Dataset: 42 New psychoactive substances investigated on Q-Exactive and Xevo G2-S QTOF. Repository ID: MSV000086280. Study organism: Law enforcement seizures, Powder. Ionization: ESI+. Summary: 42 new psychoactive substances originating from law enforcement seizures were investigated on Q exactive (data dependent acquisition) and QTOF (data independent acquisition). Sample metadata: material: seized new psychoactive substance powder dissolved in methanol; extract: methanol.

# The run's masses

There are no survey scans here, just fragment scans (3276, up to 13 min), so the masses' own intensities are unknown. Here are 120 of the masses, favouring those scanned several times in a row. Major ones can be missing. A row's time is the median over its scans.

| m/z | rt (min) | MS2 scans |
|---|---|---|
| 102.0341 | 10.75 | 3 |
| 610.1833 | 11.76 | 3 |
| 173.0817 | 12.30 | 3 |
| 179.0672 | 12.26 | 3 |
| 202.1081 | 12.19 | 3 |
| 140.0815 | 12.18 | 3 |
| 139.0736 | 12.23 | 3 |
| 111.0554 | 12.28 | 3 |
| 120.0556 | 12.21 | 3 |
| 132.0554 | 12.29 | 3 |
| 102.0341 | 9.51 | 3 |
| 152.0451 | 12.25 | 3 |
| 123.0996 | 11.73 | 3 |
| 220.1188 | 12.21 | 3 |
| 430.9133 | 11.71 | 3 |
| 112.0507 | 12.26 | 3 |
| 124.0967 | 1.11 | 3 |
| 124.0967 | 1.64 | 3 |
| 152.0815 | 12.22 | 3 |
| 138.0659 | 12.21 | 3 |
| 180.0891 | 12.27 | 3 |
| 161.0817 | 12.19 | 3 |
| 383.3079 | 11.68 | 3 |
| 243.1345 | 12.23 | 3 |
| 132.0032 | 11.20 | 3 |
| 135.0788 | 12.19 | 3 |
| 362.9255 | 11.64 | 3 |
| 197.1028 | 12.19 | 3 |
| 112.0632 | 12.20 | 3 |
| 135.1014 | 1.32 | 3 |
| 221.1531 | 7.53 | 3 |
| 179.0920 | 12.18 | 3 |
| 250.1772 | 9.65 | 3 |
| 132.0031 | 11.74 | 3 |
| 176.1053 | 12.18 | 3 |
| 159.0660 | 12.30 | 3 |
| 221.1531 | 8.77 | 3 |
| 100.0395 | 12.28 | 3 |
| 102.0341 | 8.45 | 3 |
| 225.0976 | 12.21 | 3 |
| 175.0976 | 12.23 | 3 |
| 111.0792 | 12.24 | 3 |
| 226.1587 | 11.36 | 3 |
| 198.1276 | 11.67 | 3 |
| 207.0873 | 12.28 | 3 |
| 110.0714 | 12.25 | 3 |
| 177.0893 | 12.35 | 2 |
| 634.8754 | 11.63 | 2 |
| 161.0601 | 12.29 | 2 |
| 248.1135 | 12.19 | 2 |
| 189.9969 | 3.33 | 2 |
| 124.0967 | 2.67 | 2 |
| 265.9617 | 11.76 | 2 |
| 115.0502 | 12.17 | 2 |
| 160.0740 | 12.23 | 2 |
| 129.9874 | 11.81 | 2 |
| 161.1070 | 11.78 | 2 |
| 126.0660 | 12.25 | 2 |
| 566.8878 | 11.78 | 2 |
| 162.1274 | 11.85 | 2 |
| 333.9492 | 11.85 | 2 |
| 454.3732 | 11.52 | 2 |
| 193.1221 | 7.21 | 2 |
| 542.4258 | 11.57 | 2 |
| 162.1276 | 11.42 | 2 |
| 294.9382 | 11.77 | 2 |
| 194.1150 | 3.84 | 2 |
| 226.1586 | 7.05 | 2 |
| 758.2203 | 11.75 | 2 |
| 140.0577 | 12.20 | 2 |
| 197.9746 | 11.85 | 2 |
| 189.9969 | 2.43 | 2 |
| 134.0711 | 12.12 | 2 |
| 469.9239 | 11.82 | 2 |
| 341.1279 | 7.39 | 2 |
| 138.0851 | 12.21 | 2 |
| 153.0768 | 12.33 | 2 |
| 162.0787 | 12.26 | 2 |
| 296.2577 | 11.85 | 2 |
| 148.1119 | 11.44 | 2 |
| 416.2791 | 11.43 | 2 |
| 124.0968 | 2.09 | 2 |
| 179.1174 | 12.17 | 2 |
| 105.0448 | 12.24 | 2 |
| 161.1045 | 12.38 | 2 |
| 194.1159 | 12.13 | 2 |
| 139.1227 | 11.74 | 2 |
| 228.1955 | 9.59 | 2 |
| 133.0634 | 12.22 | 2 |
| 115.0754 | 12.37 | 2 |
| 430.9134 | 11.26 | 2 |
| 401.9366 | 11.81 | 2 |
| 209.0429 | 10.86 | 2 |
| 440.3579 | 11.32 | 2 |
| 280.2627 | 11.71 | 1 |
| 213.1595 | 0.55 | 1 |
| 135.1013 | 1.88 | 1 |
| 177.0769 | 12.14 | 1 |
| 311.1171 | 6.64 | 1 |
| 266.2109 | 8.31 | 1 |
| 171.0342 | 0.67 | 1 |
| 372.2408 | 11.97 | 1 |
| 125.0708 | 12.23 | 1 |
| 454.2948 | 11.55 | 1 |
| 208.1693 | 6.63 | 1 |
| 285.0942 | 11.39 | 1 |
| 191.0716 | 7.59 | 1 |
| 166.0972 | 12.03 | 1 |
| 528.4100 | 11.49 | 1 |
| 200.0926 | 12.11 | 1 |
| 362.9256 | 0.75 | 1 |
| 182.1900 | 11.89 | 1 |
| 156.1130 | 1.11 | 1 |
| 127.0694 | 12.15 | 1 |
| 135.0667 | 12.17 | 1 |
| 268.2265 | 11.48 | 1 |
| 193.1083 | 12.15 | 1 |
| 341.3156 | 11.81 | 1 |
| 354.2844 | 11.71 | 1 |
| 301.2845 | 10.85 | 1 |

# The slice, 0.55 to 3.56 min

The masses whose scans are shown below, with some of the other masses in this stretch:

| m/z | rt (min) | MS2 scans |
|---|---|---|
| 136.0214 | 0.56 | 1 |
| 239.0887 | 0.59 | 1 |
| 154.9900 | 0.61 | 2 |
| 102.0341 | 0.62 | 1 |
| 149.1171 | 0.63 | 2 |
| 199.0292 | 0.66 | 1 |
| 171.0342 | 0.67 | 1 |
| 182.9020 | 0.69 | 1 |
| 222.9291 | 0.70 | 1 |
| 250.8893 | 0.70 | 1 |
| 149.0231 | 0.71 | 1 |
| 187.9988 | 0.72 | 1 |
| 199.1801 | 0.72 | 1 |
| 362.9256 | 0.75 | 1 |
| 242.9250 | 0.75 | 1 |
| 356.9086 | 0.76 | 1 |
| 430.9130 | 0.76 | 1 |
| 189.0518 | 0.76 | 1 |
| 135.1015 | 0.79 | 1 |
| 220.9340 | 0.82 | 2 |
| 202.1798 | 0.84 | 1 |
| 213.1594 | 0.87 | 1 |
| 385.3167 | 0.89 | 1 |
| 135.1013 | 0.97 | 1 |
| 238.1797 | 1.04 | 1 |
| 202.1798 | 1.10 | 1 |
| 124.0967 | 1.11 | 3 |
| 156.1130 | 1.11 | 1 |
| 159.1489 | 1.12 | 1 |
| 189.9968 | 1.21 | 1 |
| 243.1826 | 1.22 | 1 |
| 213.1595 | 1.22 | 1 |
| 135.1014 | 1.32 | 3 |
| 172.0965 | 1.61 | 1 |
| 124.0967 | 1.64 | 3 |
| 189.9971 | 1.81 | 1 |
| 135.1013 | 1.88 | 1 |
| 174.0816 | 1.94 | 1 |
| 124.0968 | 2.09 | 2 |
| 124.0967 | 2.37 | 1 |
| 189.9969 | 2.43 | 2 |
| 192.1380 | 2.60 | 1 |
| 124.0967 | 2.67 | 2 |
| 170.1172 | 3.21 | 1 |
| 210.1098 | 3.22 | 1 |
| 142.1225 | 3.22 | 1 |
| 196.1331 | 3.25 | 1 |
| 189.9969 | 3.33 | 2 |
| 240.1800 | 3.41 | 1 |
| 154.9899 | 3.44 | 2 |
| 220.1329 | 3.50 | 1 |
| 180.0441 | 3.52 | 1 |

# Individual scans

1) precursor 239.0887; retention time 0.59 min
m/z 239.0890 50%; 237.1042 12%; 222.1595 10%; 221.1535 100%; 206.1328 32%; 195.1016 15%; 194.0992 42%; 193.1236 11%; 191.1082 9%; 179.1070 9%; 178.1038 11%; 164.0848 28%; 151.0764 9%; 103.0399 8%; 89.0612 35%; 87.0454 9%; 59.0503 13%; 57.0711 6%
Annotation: The ion is C10H16NaO5+. This ion alone may not settle the call. Some main peaks are unassigned, so the spectrum may be mixed.

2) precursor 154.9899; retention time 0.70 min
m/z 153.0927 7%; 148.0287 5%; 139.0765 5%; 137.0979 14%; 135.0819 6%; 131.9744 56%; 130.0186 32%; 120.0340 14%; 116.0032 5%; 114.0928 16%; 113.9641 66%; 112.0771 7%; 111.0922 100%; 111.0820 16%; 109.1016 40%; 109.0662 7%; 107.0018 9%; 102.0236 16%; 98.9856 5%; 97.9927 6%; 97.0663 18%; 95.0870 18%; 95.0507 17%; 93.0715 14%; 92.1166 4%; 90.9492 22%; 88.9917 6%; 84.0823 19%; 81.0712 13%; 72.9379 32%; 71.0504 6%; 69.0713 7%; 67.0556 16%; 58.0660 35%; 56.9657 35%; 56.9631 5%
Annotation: Not annotated.

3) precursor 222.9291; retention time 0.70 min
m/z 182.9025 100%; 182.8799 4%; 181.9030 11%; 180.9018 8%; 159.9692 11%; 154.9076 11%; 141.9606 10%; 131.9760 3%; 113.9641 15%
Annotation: Reads as inorganic or metal-containing ion.

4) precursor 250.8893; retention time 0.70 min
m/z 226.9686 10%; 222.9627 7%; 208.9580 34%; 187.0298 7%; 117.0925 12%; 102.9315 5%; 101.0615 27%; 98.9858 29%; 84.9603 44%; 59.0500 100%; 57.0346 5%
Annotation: No confident match or formula.

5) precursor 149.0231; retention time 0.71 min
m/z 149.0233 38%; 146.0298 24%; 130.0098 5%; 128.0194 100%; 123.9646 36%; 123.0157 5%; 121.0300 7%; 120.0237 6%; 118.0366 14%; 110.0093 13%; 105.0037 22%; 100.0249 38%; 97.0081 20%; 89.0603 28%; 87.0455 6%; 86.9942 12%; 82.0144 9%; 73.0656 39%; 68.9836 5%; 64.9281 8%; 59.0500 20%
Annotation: Ion formula probably C8H5O3+. This spectrum alone may not be enough to confirm it. Some main peaks are unassigned, so the spectrum may be mixed.

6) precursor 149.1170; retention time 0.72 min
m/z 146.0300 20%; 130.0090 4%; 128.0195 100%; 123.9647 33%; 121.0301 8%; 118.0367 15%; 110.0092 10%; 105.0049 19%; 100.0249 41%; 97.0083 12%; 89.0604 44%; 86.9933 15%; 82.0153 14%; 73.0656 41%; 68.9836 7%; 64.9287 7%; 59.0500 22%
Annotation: C7H17O3+; most likely C7H16O3 as [M+H]+. No structure assigned. Some main peaks are unassigned, so the spectrum may be mixed.

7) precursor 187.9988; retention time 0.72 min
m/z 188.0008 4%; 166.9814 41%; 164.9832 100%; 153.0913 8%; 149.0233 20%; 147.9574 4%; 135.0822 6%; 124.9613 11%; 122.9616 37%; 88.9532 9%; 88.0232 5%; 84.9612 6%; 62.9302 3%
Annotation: Reads as inorganic or metal-containing ion.

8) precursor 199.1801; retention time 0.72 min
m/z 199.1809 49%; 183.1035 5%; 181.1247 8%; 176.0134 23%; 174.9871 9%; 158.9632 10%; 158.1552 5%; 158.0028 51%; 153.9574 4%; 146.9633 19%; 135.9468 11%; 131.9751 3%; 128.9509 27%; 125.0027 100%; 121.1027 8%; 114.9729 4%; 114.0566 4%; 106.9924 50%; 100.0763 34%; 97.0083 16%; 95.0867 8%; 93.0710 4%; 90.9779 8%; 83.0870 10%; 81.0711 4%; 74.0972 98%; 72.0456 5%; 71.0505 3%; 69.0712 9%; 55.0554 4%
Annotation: C11H23N2O+; most likely C11H22N2O as [M+H]+. No structure assigned. Some main peaks are unassigned, so the spectrum may be mixed.

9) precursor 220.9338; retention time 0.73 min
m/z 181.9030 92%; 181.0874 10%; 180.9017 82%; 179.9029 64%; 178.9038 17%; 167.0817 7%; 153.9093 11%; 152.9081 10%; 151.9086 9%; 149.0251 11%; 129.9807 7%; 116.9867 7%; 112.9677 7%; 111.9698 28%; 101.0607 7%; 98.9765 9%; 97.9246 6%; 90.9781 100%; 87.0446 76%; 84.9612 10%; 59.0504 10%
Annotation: Reads as inorganic or metal-containing ion.

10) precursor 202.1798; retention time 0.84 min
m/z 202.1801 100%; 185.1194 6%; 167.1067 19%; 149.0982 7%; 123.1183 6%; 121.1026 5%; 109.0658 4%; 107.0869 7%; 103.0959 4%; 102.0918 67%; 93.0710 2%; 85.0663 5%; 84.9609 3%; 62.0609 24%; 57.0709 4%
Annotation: Tentative: 4-Hydroxy-1-(2-hydroxyethyl)-2,2,6,6-tetramethylpiperidine (C11H23NO2, [M+H]+), CC1(C)CC(O)CC(C)(C)N1CCO, or a close isomer.
Peak formulas, by exact mass: 62.0609 C2H8NO+ loss of C9H16O; 85.0663 C5H9O+ loss of C6H15NO; 102.0918 C5H12NO+ loss of C6H12O; 123.1183 C9H15+; 202.1801 precursor

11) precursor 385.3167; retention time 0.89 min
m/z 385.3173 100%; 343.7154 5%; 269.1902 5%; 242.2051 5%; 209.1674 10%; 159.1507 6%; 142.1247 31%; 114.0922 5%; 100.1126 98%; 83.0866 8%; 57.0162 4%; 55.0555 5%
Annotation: C20H41N4O3+; most likely C20H40N4O3 as [M+H]+. No structure assigned. Likely class: Carboxylic acids and derivatives.
Peak formulas, by exact mass: 55.0555 C4H7+; 83.0866 C6H11+; 100.1126 C6H14N+; 114.0922 C6H12NO+; 142.1247 C8H16NO+; 159.1507 C8H19N2O+; 209.1674 C12H21N2O+ loss of C8H20N2O2; 385.3173 precursor
Structure candidates for C20H40N4O3 [M+H]+, most likely first: CC(=O)NCCCCCCNC(=O)CCCCC(=O)NCCCCCCN (in silico), p=19%; none of these, p=81%

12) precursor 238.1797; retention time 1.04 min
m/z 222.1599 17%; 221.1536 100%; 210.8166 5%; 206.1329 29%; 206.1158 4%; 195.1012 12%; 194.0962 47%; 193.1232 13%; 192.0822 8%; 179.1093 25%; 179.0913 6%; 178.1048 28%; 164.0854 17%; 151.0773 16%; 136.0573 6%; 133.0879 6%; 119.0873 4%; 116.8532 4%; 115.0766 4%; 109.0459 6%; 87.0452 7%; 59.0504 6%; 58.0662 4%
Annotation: The ion is C14H24NO2+.

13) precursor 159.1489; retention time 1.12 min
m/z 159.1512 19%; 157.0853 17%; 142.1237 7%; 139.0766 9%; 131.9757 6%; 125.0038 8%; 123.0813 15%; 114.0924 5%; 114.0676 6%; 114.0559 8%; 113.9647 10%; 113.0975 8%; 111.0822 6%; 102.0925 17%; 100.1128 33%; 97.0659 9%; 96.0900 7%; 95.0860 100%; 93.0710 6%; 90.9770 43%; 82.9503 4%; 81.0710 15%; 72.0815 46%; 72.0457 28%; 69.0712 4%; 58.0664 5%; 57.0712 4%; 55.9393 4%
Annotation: C8H19N2O+; most likely C8H18N2O as [M+H]+. No structure assigned.
Peak formulas, by exact mass: 57.0712 C4H9+ loss of C4H10N2O; 58.0664 C3H8N+ loss of C5H11NO; 72.0457 C3H6NO+ loss of C5H13N; 72.0815 C4H10N+ loss of C4H9NO; 81.0710 C6H9+; 95.0860 C7H11+; 100.1128 C6H14N+ loss of C2H5NO; 102.0925 C5H12NO+ loss of C3H7N; 113.0975 C7H13O+ loss of CH6N2; 114.0924 C6H12NO+ loss of C2H7N; 142.1237 C8H16NO+ loss of NH3; 159.1512 precursor

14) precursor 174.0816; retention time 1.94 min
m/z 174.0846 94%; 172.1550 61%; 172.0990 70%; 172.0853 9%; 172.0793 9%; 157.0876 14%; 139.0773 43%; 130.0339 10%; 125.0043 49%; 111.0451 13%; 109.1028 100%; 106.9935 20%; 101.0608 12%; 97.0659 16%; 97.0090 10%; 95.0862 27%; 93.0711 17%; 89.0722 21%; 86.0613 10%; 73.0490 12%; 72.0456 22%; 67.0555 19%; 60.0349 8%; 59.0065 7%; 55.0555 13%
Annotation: By mass alone: 109.1028 C8H13+, 95.0862 C7H11+, 93.0711 C7H9+, 67.0555 C5H7+, 55.0555 C4H7+.

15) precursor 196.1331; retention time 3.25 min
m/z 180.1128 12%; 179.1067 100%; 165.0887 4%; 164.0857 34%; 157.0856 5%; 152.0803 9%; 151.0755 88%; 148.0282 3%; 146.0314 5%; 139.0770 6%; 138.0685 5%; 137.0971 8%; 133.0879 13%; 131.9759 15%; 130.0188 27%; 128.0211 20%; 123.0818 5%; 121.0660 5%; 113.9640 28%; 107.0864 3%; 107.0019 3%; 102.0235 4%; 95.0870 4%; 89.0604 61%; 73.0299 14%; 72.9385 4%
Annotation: The ion is C11H18NO2+. Likely class: Benzene and substituted derivatives.
Peak formulas, by exact mass: 73.0299 C3H5O2+ loss of C8H13N; 95.0870 C7H11+ loss of C4H7NO2; 121.0660 C8H9O+ loss of C3H9NO; 123.0818 C8H11O+ loss of C3H7NO; 137.0971 C9H13O+ loss of C2H5NO; 139.0770 C8H11O2+ loss of C3H7N; 151.0755 C9H11O2+ loss of C2H7N; 179.1067 C11H15O2+ loss of NH3

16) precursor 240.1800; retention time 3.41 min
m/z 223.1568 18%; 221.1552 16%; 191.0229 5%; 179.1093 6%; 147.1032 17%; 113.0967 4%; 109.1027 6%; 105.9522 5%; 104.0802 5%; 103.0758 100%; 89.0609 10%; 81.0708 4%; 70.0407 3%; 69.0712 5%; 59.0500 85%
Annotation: [M+NH4]+ of C10H22O5: Tetraglyme, COCCOCCOCCOCCOC. Likely class: Organooxygen compounds.
Peak formulas, by exact mass: 59.0500 C3H7O+; 69.0712 C5H9+; 81.0708 C6H9+; 89.0609 C4H9O2+ (piece *COCCOC); 103.0758 C5H11O2+ (piece *CCOCCOC); 109.1027 C8H13+; 147.1032 C7H15O3+ (piece *CCOCCOCCOC); 223.1568 C10H23O5+ loss of NH3
Structure candidates for C10H22O5 [M+NH4]+, most likely first: Tetraglyme, COCCOCCOCCOCCOC, p=97%; none of these, p=3%

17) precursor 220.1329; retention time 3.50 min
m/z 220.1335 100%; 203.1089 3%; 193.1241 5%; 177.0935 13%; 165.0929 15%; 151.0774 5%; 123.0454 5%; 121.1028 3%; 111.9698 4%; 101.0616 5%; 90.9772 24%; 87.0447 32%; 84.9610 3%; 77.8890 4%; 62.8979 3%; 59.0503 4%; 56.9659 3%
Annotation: Precursor loses HCN to 193.1241. By mass alone: 121.1028 C9H13+, 101.0616 C5H9O2+, 87.0447 C4H7O2+, 59.0503 C3H7O+.

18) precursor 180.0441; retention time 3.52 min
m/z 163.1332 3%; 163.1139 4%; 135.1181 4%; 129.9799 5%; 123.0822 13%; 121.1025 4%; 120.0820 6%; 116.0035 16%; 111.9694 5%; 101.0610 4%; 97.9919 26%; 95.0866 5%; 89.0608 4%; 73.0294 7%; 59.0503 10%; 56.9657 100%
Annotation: Reads as calcium adduct ion (CaC6H10N3O+).

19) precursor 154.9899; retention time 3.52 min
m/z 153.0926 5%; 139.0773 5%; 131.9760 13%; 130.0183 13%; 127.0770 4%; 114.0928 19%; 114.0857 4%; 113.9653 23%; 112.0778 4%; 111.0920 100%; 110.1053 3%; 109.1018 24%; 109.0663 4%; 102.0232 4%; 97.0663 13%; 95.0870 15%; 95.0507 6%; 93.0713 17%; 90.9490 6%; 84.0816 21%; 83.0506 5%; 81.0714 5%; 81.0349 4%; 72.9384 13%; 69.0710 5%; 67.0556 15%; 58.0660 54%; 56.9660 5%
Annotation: Not annotated.

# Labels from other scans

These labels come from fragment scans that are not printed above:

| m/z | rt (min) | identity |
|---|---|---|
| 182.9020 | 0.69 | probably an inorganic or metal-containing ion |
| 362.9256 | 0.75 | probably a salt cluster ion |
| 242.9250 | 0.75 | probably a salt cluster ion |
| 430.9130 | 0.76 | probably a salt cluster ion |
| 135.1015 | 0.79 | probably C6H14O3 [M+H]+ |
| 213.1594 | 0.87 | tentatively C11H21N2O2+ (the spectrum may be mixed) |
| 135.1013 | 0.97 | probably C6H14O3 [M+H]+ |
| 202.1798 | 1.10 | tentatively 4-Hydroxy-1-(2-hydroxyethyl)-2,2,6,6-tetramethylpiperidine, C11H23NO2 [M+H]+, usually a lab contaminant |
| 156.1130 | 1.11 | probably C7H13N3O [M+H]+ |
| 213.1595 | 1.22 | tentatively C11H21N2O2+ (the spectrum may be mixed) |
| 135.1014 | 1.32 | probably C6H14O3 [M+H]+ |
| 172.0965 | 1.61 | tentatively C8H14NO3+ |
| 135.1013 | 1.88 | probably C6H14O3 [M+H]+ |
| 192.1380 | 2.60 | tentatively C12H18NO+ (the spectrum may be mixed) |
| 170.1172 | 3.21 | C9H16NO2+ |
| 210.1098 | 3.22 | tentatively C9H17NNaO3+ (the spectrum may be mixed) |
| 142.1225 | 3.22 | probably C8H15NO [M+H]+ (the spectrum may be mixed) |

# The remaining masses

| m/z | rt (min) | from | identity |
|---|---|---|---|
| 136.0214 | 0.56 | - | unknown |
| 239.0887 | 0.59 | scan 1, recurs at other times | probably C10H16NaO5+ (the spectrum may be mixed) (perhaps background, or a peak's tail) |
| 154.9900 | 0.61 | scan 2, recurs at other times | unknown (perhaps background, or a peak's tail) |
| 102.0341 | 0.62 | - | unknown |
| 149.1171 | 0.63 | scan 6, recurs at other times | probably C7H16O3 [M+H]+ (the spectrum may be mixed) (perhaps background, or a peak's tail) |
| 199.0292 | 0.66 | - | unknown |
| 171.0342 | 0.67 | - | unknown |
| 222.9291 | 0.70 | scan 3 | probably an inorganic or metal-containing ion |
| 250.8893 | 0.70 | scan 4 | unknown |
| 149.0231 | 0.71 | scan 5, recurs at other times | tentatively C8H5O3+ (the spectrum may be mixed) (perhaps background, or a peak's tail) |
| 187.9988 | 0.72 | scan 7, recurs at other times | probably an inorganic or metal-containing ion (perhaps background, or a peak's tail) |
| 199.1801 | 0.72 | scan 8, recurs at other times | probably C11H22N2O [M+H]+ (the spectrum may be mixed) (perhaps background, or a peak's tail) |
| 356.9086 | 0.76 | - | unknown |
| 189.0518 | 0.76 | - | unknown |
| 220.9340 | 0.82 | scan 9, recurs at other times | probably an inorganic or metal-containing ion (perhaps background, or a peak's tail) |
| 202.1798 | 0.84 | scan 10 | tentatively 4-Hydroxy-1-(2-hydroxyethyl)-2,2,6,6-tetramethylpiperidine or an isomer, C11H23NO2 [M+H]+, usually a lab contaminant |
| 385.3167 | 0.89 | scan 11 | probably C20H40N4O3 [M+H]+ |
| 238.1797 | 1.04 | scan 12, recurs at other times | probably C14H24NO2+ (perhaps background, or a peak's tail) |
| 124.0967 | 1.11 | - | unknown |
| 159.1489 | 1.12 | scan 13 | probably C8H18N2O [M+H]+ |
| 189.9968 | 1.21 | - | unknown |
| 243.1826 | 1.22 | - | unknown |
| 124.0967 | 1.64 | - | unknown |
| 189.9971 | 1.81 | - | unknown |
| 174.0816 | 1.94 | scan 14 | unknown |
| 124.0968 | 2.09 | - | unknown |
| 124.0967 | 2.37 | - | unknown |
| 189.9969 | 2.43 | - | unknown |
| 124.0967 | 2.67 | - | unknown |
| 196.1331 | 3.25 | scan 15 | C11H18NO2+ |
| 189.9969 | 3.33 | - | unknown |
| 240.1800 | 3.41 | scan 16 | Tetraglyme, C10H22O5 [M+NH4]+, usually a lab contaminant |
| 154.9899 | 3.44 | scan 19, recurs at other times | unknown (perhaps background, or a peak's tail) |
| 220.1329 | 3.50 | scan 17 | unknown |
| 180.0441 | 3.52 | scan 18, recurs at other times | probably a calcium adduct ion (perhaps background, or a peak's tail) |